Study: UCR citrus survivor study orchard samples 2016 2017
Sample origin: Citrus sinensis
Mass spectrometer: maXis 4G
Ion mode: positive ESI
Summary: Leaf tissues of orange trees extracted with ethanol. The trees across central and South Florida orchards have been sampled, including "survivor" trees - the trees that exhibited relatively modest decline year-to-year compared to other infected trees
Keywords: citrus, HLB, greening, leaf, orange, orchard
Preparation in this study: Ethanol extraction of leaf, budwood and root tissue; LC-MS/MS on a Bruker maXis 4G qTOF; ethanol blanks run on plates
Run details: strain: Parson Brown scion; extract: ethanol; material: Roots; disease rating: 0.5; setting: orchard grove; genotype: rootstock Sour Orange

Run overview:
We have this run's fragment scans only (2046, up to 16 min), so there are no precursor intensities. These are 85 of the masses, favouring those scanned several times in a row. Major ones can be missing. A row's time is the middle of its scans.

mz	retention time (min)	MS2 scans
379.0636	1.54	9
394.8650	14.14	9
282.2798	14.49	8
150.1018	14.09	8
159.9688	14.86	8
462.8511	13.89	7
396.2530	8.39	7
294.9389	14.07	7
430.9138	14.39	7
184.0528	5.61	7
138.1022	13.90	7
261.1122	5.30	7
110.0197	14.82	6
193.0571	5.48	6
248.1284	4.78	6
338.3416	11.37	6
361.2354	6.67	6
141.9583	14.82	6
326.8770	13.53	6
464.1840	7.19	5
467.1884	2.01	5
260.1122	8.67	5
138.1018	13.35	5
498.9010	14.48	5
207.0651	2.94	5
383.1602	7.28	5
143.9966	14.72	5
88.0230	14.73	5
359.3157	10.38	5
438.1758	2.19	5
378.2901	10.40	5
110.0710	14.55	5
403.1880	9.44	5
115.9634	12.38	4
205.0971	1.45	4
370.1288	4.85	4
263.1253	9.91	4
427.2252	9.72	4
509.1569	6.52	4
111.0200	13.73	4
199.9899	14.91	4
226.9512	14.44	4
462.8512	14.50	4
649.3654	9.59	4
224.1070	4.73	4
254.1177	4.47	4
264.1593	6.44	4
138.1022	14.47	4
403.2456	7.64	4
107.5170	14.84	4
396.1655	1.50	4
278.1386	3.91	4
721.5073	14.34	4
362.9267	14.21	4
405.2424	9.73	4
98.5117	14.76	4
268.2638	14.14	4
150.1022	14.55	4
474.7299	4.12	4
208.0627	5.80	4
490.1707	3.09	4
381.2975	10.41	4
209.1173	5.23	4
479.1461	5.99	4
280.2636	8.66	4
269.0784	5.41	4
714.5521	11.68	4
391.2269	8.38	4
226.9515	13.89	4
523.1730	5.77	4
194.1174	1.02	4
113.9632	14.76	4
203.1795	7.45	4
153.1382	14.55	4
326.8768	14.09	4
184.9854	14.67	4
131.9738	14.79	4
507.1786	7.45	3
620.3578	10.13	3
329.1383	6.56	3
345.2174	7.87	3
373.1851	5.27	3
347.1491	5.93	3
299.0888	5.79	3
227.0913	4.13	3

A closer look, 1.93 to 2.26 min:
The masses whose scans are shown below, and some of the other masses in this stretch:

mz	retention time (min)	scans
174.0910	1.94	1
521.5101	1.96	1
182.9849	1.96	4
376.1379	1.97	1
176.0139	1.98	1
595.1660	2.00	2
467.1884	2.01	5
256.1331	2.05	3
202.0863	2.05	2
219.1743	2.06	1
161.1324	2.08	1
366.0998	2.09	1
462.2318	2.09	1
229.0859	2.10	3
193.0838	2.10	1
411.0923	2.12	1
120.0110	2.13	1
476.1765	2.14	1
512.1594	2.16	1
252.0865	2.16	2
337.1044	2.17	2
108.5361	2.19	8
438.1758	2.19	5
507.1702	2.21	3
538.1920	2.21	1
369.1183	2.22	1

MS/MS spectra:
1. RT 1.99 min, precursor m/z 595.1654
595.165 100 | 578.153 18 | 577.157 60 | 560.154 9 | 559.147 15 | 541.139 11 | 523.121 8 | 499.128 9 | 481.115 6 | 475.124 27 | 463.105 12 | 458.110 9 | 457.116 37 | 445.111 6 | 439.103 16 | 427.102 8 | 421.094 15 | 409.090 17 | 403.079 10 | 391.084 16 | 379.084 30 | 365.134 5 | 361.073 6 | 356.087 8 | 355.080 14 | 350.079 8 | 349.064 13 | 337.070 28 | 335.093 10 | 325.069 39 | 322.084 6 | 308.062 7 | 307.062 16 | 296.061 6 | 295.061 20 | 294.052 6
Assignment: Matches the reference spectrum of Vicenin 2. Formula C27H30O15, ion [M+H]+, structure O=c1cc(-c2ccc(O)cc2)oc2c(C3OC(CO)C(O)C(O)C3O)c(O)c(C3OC(CO)C(O)C(O)C3O)c(O)c12. (Flavonoids).
Annotated peaks:
  595.165 = C27H31O15+ precursor
  577.157 = C27H29O14+ (loss of H2O)
  559.147 = C27H27O13+ (loss of 2 H2O)
  523.121 = C27H23O11+
  475.124 = C23H23O11+
  445.111 = C22H21O10+
  427.102 = C22H19O9+
  421.094 = C16H21O13+
  391.084 = C15H19O12+
  379.084 = C14H19O12+
  361.073 = C14H17O11+
  355.080 = C19H15O7+
  337.070 = C19H13O6+
  335.093 = C20H15O5+
  325.069 = C18H13O6+
  307.062 = C18H11O5+
  295.061 = C17H11O5+

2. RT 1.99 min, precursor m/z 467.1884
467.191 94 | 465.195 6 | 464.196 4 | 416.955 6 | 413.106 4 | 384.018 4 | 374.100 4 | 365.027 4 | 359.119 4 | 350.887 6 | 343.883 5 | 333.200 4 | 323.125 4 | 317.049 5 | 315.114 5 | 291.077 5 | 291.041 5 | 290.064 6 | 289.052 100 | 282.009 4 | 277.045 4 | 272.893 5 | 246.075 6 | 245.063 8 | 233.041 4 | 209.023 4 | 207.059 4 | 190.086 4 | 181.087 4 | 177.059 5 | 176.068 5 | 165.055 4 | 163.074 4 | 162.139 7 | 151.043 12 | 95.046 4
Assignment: Tentative composition C21H32NaO10+. This scan alone may not settle the call. Estimated probability 0.79.
Annotated peaks:
  467.191 = C21H32NaO10+ precursor
  289.052 = C9H14NaO9+
  245.063 = C8H14NaO7+

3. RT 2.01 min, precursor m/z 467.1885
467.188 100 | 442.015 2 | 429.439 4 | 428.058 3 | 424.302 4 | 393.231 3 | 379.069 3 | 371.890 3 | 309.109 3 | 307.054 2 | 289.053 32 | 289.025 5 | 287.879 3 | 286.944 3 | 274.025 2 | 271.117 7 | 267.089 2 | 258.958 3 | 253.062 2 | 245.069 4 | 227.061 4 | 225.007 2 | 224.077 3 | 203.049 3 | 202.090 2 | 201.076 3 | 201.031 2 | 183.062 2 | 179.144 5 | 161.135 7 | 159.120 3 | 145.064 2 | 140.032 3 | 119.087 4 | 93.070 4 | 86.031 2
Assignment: Tentative composition C21H32NaO10+. This scan alone may not settle the call. Estimated probability 0.78.
Annotated peaks:
  467.188 = C21H32NaO10+ precursor
  309.109 = C19H17O4+
  201.076 = C9H13O5+
  183.062 = C7H12NaO4+
  179.144 = C12H19O+
  145.064 = C10H9O+
  93.070 = C7H9+

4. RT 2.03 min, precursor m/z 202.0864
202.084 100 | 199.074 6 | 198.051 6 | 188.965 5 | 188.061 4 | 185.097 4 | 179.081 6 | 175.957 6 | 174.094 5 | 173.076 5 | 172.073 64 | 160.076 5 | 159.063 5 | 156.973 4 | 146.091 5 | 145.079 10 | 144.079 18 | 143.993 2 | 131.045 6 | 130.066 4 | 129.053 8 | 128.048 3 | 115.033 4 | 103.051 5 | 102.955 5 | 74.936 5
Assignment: Tentative composition C12H12NO2+.

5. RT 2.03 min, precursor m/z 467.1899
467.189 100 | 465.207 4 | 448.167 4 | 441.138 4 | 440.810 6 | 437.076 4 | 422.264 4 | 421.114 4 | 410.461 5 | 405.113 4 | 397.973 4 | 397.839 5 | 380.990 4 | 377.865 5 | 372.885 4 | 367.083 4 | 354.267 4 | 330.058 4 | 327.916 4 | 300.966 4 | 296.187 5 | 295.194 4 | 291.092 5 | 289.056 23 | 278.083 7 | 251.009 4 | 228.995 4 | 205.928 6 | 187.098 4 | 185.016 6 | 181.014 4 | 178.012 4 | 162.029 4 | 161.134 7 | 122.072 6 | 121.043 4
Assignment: Tentative composition C21H32NaO10+. This scan alone may not settle the call.

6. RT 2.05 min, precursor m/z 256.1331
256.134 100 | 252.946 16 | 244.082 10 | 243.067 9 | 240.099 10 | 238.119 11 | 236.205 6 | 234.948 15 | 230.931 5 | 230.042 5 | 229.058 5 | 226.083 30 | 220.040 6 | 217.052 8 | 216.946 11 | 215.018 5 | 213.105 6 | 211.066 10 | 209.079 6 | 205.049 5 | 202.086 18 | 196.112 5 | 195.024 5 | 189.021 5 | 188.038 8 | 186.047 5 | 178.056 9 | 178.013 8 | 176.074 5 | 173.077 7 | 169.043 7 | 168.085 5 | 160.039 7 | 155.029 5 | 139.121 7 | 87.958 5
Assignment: Tentative composition C16H18NO2+.

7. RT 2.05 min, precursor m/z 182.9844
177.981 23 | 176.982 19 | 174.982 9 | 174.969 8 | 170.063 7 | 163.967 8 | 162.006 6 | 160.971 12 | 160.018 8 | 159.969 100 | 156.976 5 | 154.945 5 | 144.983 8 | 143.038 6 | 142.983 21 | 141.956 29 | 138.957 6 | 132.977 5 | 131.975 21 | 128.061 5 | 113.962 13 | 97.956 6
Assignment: Reads as inorganic or metal-containing ion. Estimated probability 0.80.

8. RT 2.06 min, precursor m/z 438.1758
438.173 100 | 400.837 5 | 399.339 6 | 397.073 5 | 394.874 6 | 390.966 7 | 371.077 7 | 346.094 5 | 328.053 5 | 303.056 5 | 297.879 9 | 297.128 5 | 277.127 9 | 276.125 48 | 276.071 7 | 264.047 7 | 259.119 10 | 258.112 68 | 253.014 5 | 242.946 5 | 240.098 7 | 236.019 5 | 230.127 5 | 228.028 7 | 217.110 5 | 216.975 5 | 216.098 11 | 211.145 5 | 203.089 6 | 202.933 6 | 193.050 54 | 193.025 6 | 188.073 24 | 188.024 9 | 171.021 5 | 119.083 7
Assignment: The ion is C21H28NO9+. This scan alone may not settle the call. Estimated probability 0.94.
Annotated peaks:
  438.173 = C21H28NO9+ precursor
  276.125 = C15H18NO4+
  276.071 = C10H14NO8+
  259.119 = C12H19O6+
  258.112 = C15H16NO3+
  236.019 = C10H6NO6+
  193.050 = C10H9O4+

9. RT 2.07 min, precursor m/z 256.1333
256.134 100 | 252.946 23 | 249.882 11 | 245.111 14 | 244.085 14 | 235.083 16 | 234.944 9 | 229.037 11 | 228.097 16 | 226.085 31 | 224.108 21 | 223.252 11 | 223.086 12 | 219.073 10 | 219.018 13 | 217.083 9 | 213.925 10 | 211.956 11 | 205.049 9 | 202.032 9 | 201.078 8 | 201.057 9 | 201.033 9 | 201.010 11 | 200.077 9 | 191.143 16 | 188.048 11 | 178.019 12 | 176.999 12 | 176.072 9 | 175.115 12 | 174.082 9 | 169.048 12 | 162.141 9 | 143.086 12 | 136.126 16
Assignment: Tentative composition C16H18NO2+. Some main peaks are unassigned, so the spectrum may be mixed.

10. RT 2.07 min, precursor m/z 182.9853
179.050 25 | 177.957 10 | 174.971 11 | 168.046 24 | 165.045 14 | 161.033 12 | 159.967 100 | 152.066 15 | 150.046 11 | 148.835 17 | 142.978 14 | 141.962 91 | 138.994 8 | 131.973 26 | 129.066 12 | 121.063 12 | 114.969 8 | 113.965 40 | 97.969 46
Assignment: Reads as inorganic or metal-containing ion. Estimated probability 0.80.

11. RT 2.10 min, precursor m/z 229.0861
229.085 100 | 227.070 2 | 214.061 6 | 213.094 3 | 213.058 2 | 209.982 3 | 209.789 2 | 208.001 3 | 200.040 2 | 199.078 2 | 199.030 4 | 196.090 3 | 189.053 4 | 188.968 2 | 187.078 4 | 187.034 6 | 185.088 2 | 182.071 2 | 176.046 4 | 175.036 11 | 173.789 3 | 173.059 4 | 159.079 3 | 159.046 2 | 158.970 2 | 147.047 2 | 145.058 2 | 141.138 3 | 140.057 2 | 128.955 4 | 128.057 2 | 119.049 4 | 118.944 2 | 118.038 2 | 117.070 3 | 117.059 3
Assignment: Tentative composition C14H13O3+.

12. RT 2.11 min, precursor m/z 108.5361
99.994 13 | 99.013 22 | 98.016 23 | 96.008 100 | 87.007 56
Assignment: Unknown.

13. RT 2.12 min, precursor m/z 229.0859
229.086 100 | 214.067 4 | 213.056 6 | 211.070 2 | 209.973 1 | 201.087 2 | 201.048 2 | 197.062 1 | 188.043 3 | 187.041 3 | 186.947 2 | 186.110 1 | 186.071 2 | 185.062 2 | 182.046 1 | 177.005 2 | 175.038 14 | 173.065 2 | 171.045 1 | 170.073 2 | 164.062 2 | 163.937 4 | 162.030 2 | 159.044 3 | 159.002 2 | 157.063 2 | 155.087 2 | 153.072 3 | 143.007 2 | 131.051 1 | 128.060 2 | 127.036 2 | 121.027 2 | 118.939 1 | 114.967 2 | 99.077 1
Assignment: The ion is C14H13O3+.

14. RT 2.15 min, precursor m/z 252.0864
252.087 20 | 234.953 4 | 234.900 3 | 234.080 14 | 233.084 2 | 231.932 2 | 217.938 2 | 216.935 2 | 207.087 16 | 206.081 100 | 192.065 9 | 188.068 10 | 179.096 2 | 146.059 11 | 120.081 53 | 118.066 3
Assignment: [M+H]+ of C12H13NO5, probably n-carboxyacetyl-d-phenylalanine, O=C(O)CC(=O)NC(Cc1ccccc1)C(=O)O. Estimated probability 0.72. Class: Carboxylic acids and derivatives.
Annotated peaks:
  252.087 = C12H14NO5+ precursor
  206.081 = C11H12NO3+ (loss of CH2O2)
  192.065 = C10H10NO3+ (*C(=O)NC(Cc1ccccc1)C(=O)O)
  146.059 = C9H8NO+
  120.081 = C8H10N+ phenylalanine immonium
Structure candidates for C12H13NO5 [M+H]+, most likely first:
  n-carboxyacetyl-d-phenylalanine, O=C(O)CC(=O)NC(Cc1ccccc1)C(=O)O: 72%
  other: 28%

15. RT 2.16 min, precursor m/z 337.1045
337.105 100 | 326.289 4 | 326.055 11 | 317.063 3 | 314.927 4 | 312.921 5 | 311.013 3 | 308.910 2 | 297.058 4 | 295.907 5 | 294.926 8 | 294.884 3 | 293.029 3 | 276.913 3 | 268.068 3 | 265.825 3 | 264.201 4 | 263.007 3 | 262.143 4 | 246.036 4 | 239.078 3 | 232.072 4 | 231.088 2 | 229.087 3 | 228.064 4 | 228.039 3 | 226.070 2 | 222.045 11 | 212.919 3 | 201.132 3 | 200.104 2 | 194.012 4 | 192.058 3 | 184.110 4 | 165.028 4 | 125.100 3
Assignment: Tentative composition C18H18NaO5+. Another ion of the same compound would help confirm this.

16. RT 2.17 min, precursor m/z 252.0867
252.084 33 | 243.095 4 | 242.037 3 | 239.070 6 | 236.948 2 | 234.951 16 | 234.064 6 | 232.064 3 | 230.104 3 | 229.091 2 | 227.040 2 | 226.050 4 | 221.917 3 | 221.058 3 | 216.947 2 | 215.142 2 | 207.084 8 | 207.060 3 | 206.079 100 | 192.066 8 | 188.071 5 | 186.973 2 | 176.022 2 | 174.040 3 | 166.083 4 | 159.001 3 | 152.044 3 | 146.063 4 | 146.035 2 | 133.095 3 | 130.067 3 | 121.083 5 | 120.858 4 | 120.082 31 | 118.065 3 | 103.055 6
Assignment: C12H14NO5+; most likely C12H13NO5 as [M+H]+. No structure assigned. Estimated probability 0.86.
Annotated peaks:
  252.084 = C12H14NO5+ precursor
  206.079 = C11H12NO3+ (loss of CH2O2)
  192.066 = C10H10NO3+ (loss of C2H4O2)
  188.071 = C11H10NO2+ (loss of CH2O2 + H2O)
  120.082 = C8H10N+
  103.055 = C8H7+

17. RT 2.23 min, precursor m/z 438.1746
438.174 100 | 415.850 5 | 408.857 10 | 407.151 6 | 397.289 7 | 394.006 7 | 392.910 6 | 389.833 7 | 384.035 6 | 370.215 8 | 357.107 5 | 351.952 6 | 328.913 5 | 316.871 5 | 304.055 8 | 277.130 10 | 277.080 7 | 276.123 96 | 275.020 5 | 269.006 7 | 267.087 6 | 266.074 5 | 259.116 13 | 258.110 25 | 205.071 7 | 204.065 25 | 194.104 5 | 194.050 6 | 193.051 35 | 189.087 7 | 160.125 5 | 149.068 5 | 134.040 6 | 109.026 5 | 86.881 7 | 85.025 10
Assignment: The ion is C21H28NO9+. Estimated probability 0.96.
Annotated peaks:
  438.174 = C21H28NO9+ precursor
  276.123 = C15H18NO4+
  267.087 = C13H15O6+
  259.116 = C12H19O6+
  258.110 = C15H16NO3+
  204.065 = C11H10NO3+
  194.104 = C7H16NO5+

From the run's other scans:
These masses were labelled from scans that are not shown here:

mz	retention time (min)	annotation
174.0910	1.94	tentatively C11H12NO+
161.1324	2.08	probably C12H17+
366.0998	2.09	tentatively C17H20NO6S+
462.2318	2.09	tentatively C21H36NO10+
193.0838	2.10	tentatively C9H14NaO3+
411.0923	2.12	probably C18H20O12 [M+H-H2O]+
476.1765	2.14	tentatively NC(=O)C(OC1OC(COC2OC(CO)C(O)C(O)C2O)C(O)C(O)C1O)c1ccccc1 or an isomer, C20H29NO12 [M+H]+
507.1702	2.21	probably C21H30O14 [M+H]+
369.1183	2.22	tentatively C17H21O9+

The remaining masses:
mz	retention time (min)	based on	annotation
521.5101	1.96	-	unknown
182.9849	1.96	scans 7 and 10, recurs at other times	probably an inorganic or metal-containing ion (perhaps background, or a peak's tail)
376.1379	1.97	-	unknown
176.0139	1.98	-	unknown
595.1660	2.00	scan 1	putatively Vicenin 2, C27H30O15 [M+H]+
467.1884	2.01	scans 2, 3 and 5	tentatively C21H32NaO10+
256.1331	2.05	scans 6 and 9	tentatively C16H18NO2+
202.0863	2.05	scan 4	tentatively C12H12NO2+
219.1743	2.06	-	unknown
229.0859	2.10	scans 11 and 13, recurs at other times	tentatively C14H13O3+ (perhaps background, or a peak's tail)
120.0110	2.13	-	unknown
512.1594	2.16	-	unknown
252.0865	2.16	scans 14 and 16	likely n-carboxyacetyl-d-phenylalanine, C12H13NO5 [M+H]+
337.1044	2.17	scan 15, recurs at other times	tentatively C18H18NaO5+ (perhaps background, or a peak's tail)
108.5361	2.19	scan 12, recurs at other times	unknown (perhaps background, or a peak's tail)
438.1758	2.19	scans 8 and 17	probably C21H28NO9+
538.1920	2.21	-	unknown